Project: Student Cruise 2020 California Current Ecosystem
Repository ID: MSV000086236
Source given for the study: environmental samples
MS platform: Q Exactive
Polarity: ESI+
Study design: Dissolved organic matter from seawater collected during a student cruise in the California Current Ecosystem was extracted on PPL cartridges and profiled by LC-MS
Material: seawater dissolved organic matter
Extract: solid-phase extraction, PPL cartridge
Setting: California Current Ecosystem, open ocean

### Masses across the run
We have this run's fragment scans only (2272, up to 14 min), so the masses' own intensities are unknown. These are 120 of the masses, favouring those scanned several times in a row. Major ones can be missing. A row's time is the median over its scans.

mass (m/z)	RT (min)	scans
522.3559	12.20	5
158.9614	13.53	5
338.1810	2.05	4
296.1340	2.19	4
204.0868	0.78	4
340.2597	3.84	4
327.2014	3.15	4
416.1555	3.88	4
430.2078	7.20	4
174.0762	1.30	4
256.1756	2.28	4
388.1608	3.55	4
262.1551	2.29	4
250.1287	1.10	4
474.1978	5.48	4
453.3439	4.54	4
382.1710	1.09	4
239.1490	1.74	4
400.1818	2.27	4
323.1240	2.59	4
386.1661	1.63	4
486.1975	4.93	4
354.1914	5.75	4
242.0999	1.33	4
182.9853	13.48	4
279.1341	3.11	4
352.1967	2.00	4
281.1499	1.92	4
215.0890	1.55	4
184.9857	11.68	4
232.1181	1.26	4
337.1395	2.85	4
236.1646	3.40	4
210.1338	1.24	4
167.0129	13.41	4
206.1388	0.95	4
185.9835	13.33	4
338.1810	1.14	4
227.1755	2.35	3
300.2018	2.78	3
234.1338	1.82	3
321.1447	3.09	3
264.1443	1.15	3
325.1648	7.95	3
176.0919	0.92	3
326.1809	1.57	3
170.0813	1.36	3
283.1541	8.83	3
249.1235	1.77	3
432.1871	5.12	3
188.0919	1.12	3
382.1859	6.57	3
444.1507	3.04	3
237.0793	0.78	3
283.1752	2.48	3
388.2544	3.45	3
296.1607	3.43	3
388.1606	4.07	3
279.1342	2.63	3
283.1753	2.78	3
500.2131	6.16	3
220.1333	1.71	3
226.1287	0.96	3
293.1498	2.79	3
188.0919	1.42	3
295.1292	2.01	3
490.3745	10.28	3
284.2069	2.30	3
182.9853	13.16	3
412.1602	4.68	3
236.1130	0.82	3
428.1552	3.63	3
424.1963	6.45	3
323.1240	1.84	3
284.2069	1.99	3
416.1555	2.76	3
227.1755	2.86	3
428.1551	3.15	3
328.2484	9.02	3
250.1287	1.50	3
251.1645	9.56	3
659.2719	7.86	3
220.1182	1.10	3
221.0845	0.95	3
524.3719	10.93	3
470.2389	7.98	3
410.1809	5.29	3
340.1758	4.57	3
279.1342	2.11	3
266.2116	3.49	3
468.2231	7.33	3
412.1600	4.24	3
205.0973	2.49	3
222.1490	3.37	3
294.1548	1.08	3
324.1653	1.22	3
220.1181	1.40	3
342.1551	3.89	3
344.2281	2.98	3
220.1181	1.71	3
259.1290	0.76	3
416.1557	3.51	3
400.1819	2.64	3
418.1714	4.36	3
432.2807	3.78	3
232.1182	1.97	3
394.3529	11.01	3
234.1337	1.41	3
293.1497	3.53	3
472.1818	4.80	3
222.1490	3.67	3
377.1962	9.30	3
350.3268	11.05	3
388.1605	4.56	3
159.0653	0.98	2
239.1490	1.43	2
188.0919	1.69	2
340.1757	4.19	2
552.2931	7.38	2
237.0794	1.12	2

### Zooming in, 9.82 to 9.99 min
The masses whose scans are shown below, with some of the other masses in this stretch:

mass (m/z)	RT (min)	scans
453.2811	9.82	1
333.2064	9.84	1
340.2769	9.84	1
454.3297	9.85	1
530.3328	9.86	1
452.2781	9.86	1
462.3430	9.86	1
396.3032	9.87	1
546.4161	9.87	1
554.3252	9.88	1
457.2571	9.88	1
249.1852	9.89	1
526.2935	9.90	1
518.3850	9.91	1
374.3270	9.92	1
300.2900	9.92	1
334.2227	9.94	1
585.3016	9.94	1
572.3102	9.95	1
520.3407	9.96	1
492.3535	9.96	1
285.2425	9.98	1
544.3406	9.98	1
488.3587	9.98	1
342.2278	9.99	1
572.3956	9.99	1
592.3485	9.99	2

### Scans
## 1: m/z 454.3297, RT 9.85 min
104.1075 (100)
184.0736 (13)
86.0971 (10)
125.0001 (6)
Probably LPC O-14:0, C22H48NO6P, as [M+H]+.
Assigned peaks:
  184.0736 C5H15NO4P+
  125.0001 C2H6O4P+
  104.1075 C5H14NO+
  86.0971 C5H12N+

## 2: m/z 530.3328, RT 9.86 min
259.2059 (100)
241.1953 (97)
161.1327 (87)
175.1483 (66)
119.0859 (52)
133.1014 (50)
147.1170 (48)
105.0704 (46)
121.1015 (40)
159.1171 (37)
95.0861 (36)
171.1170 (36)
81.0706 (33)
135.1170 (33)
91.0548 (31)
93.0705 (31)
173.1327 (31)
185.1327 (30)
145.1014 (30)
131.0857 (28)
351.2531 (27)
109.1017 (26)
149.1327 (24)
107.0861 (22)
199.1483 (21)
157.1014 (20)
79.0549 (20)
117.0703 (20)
Likely formula C27H44O9 ([M+NH4]+, ion C27H48NO9+).
Assigned peaks:
  259.2059 C18H27O+
  241.1953 C18H25+
  199.1483 C15H19+
  185.1327 C14H17+
  175.1483 C13H19+
  173.1327 C13H17+
  171.1170 C13H15+
  161.1327 C12H17+
  159.1171 C12H15+
  157.1014 C12H13+
  149.1327 C11H17+
  147.1170 C11H15+
  145.1014 C11H13+
  135.1170 C10H15+
  133.1014 C10H13+
  131.0857 C10H11+
  121.1015 C9H13+
  119.0859 C9H11+
  117.0703 C9H9+
  109.1017 C8H13+
  107.0861 C8H11+
  105.0704 C8H9+
  95.0861 C7H11+
  93.0705 C7H9+
  91.0548 C7H7+
  81.0706 C6H9+
  79.0549 C6H7+

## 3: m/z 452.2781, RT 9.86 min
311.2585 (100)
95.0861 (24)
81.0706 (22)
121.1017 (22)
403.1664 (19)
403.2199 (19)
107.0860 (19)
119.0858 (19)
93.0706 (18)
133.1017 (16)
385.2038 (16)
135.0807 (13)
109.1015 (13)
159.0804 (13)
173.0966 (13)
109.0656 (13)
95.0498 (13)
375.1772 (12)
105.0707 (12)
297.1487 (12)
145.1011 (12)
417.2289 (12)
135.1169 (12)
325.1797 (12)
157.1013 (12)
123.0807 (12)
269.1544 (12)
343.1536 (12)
[M+H]+ of LPE 16:1, C21H42NO7P (rule-based lipid annotation).
Assigned peaks:
  325.1797 C14H30O6P+
  311.2585 C19H35O3+
  173.0966 C12H13O+
  159.0804 C11H11O+
  157.1013 C12H13+
  145.1011 C11H13+
  135.1169 C10H15+
  135.0807 C9H11O+
  133.1017 C10H13+
  123.0807 C8H11O+
  121.1017 C9H13+
  119.0858 C9H11+
  109.1015 C8H13+
  109.0656 C7H9O+
  107.0860 C8H11+
  105.0707 C8H9+
  95.0861 C7H11+
  95.0498 C6H7O+
  93.0706 C7H9+
  81.0706 C6H9+

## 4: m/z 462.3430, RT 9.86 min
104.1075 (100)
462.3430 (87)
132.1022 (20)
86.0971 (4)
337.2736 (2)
[M+H]+ of C24H47NO7; a weak lead is LDGCC 14:0, CCCCCCCCCCCCCC(=O)OCC(O)COC(OCC[N+](C)(C)C)C(=O)[O-] or something close to it.
Assigned peaks:
  462.3430 C24H48NO7+ precursor
  132.1022 C6H14NO2+
  104.1075 C5H14NO+

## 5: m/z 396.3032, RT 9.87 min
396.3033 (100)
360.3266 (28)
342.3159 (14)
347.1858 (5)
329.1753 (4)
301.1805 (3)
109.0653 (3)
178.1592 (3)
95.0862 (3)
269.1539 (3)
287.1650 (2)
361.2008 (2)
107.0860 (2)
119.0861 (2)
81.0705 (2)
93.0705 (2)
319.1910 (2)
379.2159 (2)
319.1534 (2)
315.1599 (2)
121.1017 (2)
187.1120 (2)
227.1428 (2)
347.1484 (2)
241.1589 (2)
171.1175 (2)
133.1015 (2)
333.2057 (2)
By mass alone: 171.1175 C13H15+, 133.1015 C10H13+, 121.1017 C9H13+, 119.0861 C9H11+, 109.0653 C7H9O+, 107.0860 C8H11+, 95.0862 C7H11+, 93.0705 C7H9+, 81.0705 C6H9+. No confident formula. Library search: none.

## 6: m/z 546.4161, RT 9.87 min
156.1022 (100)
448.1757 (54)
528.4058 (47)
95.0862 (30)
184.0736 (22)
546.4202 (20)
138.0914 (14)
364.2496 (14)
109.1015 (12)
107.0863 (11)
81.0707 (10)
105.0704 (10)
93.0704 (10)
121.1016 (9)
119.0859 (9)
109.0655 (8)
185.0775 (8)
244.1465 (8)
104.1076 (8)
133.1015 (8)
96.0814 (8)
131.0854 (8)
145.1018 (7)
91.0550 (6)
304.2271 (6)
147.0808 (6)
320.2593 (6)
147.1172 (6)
Likely formula C33H55NO5 ([M+H]+, ion C33H56NO5+).
Assigned peaks:
  546.4202 C33H56NO5+ precursor
  528.4058 C33H54NO4+ (H2O lost)
  364.2496 C21H34NO4+
  320.2593 C20H34NO2+
  156.1022 C8H14NO2+
  147.1172 C11H15+
  147.0808 C10H11O+
  145.1018 C11H13+
  138.0914 C8H12NO+
  133.1015 C10H13+
  131.0854 C10H11+
  121.1016 C9H13+
  119.0859 C9H11+
  109.1015 C8H13+
  109.0655 C7H9O+
  107.0863 C8H11+
  105.0704 C8H9+
  104.1076 C5H14NO+
  96.0814 C6H10N+
  95.0862 C7H11+
  93.0704 C7H9+
  91.0550 C7H7+
  81.0707 C6H9+

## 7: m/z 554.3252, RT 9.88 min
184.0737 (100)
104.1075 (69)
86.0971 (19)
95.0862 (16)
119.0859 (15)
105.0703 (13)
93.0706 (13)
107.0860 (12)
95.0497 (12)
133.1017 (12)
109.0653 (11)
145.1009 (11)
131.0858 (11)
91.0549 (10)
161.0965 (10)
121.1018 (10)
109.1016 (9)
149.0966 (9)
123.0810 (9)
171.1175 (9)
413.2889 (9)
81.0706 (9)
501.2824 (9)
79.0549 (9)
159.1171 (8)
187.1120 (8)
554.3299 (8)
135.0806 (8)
Lipid: LPC 21:6 (C29H48NO7P, [M+H]+).
Assigned peaks:
  554.3299 C29H49NO7P+ precursor
  187.1120 C13H15O+
  184.0737 C5H15NO4P+
  171.1175 C13H15+
  161.0965 C11H13O+
  159.1171 C12H15+
  149.0966 C10H13O+
  145.1009 C11H13+
  135.0806 C9H11O+
  133.1017 C10H13+
  131.0858 C10H11+
  123.0810 C8H11O+
  121.1018 C9H13+
  119.0859 C9H11+
  109.1016 C8H13+
  109.0653 C7H9O+
  107.0860 C8H11+
  105.0703 C8H9+
  104.1075 C5H14NO+
  95.0862 C7H11+
  95.0497 C6H7O+
  93.0706 C7H9+
  91.0549 C7H7+
  86.0971 C5H12N+
  81.0706 C6H9+
  79.0549 C6H7+

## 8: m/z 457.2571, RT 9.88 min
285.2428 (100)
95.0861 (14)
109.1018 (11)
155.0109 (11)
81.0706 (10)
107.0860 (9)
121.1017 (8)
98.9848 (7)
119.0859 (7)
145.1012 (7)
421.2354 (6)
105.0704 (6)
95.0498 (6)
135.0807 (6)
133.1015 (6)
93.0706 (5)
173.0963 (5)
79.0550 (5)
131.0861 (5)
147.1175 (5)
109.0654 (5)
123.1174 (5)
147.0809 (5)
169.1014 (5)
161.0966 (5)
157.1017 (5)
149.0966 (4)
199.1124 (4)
Probably LPG 14:0, C20H41O9P, as [M+H]+.
Assigned peaks:
  421.2354 C20H38O7P+ (2 H2O lost)
  285.2428 C17H33O3+
  199.1124 C14H15O+
  173.0963 C12H13O+
  169.1014 C13H13+
  161.0966 C11H13O+
  157.1017 C12H13+
  155.0109 C3H8O5P+
  149.0966 C10H13O+
  147.1175 C11H15+
  147.0809 C10H11O+
  145.1012 C11H13+
  135.0807 C9H11O+
  133.1015 C10H13+
  131.0861 C10H11+
  123.1174 C9H15+
  121.1017 C9H13+
  119.0859 C9H11+
  109.1018 C8H13+
  109.0654 C7H9O+
  107.0860 C8H11+
  105.0704 C8H9+
  98.9848 H4O4P+
  95.0861 C7H11+
  95.0498 C6H7O+
  93.0706 C7H9+
  81.0706 C6H9+
  79.0550 C6H7+

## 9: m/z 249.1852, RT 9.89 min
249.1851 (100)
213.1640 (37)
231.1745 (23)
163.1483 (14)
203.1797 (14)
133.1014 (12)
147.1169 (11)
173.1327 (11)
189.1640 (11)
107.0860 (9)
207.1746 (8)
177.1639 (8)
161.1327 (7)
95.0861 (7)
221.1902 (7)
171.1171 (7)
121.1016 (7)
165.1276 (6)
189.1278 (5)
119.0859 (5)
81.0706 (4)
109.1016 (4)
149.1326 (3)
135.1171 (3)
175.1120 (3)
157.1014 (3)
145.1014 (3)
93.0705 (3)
Ion formula C16H25O2+; adduct and structure open.
Assigned peaks:
  249.1851 C16H25O2+ precursor
  231.1745 C16H23O+ (H2O lost)
  221.1902 C15H25O+ (CO lost)
  213.1640 C16H21+ (2 H2O lost)
  207.1746 C14H23O+ (C2H2O lost)
  203.1797 C15H23+ (CH2O2 lost)
  189.1640 C14H21+ (C2H4O2 lost)
  189.1278 C13H17O+ (C3H8O lost)
  177.1639 C13H21+ (C3H4O2 lost)
  175.1120 C12H15O+ (C4H10O lost)
  173.1327 C13H17+ (C3H8O2 lost)
  171.1171 C13H15+
  165.1276 C11H17O+ (C5H8O lost)
  163.1483 C12H19+ (C4H6O2 lost)
  161.1327 C12H17+ (C4H8O2 lost)
  149.1326 C11H17+
  147.1169 C11H15+
  145.1014 C11H13+
  135.1171 C10H15+
  133.1014 C10H13+
  121.1016 C9H13+
  119.0859 C9H11+
  109.1016 C8H13+
  107.0860 C8H11+
  95.0861 C7H11+
  93.0705 C7H9+
  81.0706 C6H9+

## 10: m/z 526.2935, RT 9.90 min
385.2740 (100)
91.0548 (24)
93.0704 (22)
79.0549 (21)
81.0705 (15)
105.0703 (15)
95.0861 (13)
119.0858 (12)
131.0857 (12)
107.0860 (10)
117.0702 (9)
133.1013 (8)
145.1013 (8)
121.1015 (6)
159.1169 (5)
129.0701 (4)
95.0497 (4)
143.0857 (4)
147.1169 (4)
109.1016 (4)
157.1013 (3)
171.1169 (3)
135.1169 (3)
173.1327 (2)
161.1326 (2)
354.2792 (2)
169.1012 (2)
Lipid: LPE 22:6 (C27H44NO7P, [M+H]+). Double-bond position and branching are not determined.
Assigned peaks:
  159.1169 C12H15+
  147.1169 C11H15+
  145.1013 C11H13+
  143.0857 C11H11+
  133.1013 C10H13+
  131.0857 C10H11+
  129.0701 C10H9+
  121.1015 C9H13+
  119.0858 C9H11+
  117.0702 C9H9+
  107.0860 C8H11+
  105.0703 C8H9+
  95.0861 C7H11+
  95.0497 C6H7O+
  93.0704 C7H9+
  91.0548 C7H7+
  81.0705 C6H9+
  79.0549 C6H7+

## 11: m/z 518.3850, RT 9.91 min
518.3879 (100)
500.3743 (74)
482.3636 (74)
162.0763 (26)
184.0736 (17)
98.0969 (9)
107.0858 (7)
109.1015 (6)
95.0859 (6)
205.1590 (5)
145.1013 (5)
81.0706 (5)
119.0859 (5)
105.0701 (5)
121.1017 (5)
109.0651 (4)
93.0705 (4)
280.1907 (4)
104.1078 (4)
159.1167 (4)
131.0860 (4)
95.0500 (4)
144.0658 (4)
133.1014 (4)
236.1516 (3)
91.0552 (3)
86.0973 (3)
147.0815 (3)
Tentative composition C31H52NO5+.
Assigned peaks:
  518.3879 C31H52NO5+ precursor
  500.3743 C31H50NO4+ (H2O lost)
  482.3636 C31H48NO3+ (2 H2O lost)
  205.1590 C14H21O+
  162.0763 C6H12NO4+
  159.1167 C12H15+
  147.0815 C10H11O+
  145.1013 C11H13+
  144.0658 C6H10NO3+
  133.1014 C10H13+
  131.0860 C10H11+
  121.1017 C9H13+
  119.0859 C9H11+
  109.1015 C8H13+
  109.0651 C7H9O+
  107.0858 C8H11+
  105.0701 C8H9+
  104.1078 C5H14NO+
  98.0969 C6H12N+
  95.0859 C7H11+
  95.0500 C6H7O+
  93.0705 C7H9+
  91.0552 C7H7+
  86.0973 C5H12N+
  81.0706 C6H9+

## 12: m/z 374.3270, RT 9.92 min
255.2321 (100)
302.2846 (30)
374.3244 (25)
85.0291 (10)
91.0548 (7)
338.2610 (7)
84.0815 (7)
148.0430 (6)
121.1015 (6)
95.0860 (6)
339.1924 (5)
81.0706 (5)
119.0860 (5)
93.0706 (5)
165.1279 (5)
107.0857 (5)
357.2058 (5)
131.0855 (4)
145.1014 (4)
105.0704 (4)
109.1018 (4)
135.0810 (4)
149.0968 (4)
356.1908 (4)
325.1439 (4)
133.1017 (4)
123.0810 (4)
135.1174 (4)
Tentative composition C21H44NO4+.
Assigned peaks:
  374.3244 C21H44NO4+ precursor
  302.2846 C21H36N+
  255.2321 C16H31O2+
  165.1279 C11H17O+
  149.0968 C10H13O+
  145.1014 C11H13+
  135.0810 C9H11O+
  131.0855 C10H11+
  121.1015 C9H13+
  119.0860 C9H11+
  109.1018 C8H13+
  107.0857 C8H11+
  105.0704 C8H9+
  95.0860 C7H11+
  93.0706 C7H9+
  91.0548 C7H7+
  85.0291 C4H5O2+
  84.0815 C5H10N+
  81.0706 C6H9+

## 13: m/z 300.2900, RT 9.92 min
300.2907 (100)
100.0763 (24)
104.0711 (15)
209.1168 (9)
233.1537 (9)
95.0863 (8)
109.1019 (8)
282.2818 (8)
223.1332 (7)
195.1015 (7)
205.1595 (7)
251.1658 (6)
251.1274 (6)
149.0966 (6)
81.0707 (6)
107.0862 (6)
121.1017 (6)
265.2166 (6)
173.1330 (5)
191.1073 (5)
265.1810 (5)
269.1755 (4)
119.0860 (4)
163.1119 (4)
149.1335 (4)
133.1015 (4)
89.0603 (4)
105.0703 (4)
Ion formula C18H38NO2+; adduct and structure open.
Assigned peaks:
  300.2907 C18H38NO2+ precursor
  149.1335 C11H17+
  133.1015 C10H13+
  121.1017 C9H13+
  119.0860 C9H11+
  109.1019 C8H13+
  107.0862 C8H11+
  105.0703 C8H9+
  104.0711 C4H10NO2+
  100.0763 C5H10NO+
  95.0863 C7H11+
  81.0707 C6H9+

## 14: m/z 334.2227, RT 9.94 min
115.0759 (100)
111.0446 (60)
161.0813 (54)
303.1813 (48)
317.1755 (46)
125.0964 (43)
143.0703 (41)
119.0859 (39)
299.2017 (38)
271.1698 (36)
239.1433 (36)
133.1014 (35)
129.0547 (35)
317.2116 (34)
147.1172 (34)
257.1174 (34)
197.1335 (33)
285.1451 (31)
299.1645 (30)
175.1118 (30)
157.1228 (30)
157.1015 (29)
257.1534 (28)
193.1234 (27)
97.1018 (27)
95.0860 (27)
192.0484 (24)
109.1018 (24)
Likely formula C16H28O6 ([M+NH4]+, ion C16H32NO6+).
Assigned peaks:
  303.1813 C15H27O6+ (CH5N lost)
  175.1118 C12H15O+
  161.0813 C7H13O4+
  157.1228 C9H17O2+
  157.1015 C12H13+
  147.1172 C11H15+
  143.0703 C7H11O3+
  133.1014 C10H13+
  129.0547 C6H9O3+
  125.0964 C8H13O+
  119.0859 C9H11+
  115.0759 C6H11O2+
  111.0446 C6H7O2+
  109.1018 C8H13+
  97.1018 C7H13+
  95.0860 C7H11+

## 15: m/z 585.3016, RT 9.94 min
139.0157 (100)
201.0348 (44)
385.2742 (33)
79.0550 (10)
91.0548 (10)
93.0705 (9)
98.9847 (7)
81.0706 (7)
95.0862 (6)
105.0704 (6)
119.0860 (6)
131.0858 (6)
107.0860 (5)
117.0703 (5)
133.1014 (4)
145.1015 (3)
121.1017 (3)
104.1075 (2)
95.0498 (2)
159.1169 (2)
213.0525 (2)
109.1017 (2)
Tentative composition C29H47NO9P+. The selected precursor is its M+1 isotope peak.

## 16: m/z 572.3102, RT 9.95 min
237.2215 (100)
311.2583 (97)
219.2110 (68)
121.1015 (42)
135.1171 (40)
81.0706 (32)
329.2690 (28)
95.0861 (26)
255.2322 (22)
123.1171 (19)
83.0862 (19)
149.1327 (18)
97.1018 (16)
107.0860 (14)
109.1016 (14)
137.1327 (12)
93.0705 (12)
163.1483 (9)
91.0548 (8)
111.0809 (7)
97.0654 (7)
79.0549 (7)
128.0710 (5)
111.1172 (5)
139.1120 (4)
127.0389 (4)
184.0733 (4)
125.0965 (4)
Probably SQMG 16:1, C25H46O11S, as [M+NH4]+.
Assigned peaks:
  255.2322 C16H31O2+
  237.2215 C16H29O+
  219.2110 C16H27+
  163.1483 C12H19+
  149.1327 C11H17+
  139.1120 C9H15O+
  137.1327 C10H17+
  135.1171 C10H15+
  127.0389 C6H7O3+
  125.0965 C8H13O+
  123.1171 C9H15+
  121.1015 C9H13+
  111.1172 C8H15+
  111.0809 C7H11O+
  109.1016 C8H13+
  107.0860 C8H11+
  97.1018 C7H13+
  97.0654 C6H9O+
  95.0861 C7H11+
  93.0705 C7H9+
  91.0548 C7H7+
  83.0862 C6H11+
  81.0706 C6H9+
  79.0549 C6H7+

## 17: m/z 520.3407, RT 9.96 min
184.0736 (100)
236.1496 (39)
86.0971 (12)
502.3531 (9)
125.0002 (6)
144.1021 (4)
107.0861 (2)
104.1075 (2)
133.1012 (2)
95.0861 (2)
LPC 18:2, C26H50NO7P, [M+H]+; lysophosphatidylcholine by its class-specific fragments.
Assigned peaks:
  184.0736 C5H15NO4P+
  144.1021 C7H14NO2+
  125.0002 C2H6O4P+
  86.0971 C5H12N+

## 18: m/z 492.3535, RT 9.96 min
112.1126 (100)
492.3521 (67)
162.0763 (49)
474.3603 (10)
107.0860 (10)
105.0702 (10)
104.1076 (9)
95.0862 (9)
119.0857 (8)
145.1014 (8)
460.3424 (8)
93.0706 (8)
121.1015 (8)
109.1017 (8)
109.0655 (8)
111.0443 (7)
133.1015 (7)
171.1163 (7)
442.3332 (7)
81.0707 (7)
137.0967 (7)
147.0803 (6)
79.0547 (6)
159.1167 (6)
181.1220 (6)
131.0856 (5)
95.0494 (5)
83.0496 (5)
Formula candidates: C25H50NO8+ 0.73. Under C25H50NO8+: assigned product ions: 162.0763 C6H12NO4+, 159.1167 C12H15+, 147.0803 C10H11O+, 145.1014 C11H13+, 137.0967 C9H13O+, 133.1015 C10H13+, 131.0856 C10H11+, 121.1015 C9H13+, 119.0857 C9H11+, 111.0443 C6H7O2+, 109.1017 C8H13+, 109.0655 C7H9O+, 107.0860 C8H11+, 105.0702 C8H9+, 95.0862 C7H11+, 95.0494 C6H7O+, 93.0706 C7H9+, 83.0496 C5H7O+, 81.0707 C6H9+, 79.0547 C6H7+. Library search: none.

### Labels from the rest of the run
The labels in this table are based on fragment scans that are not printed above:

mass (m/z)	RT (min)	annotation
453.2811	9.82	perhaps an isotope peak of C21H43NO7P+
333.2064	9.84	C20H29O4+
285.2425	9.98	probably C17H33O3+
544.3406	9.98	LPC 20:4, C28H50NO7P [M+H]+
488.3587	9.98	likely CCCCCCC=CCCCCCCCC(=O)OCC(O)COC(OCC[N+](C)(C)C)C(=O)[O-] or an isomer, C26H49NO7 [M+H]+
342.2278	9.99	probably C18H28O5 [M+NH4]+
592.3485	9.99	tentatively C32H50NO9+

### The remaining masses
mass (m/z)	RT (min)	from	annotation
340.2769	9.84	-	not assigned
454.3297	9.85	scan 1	likely LPC O-14:0, C22H48NO6P [M+H]+
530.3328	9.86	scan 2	probably C27H44O9 [M+NH4]+
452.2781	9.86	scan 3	LPE 16:1, C21H42NO7P [M+H]+
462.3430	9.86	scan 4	tentatively LDGCC 14:0 or an isomer, C24H47NO7 [M+H]+
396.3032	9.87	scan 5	not assigned
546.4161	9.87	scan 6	probably C33H55NO5 [M+H]+
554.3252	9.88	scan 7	LPC 21:6, C29H48NO7P [M+H]+
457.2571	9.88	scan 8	likely LPG 14:0, C20H41O9P [M+H]+
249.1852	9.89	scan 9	C16H25O2+
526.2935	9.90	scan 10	LPE 22:6, C27H44NO7P [M+H]+
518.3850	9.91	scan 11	tentatively C31H52NO5+
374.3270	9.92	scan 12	tentatively C21H44NO4+
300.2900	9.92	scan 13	C18H38NO2+
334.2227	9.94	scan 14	probably C16H28O6 [M+NH4]+
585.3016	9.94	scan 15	perhaps an isotope peak of C29H47NO9P+
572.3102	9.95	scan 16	likely SQMG 16:1, C25H46O11S [M+NH4]+
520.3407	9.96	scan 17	LPC 18:2, C26H50NO7P [M+H]+
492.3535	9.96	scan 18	not assigned
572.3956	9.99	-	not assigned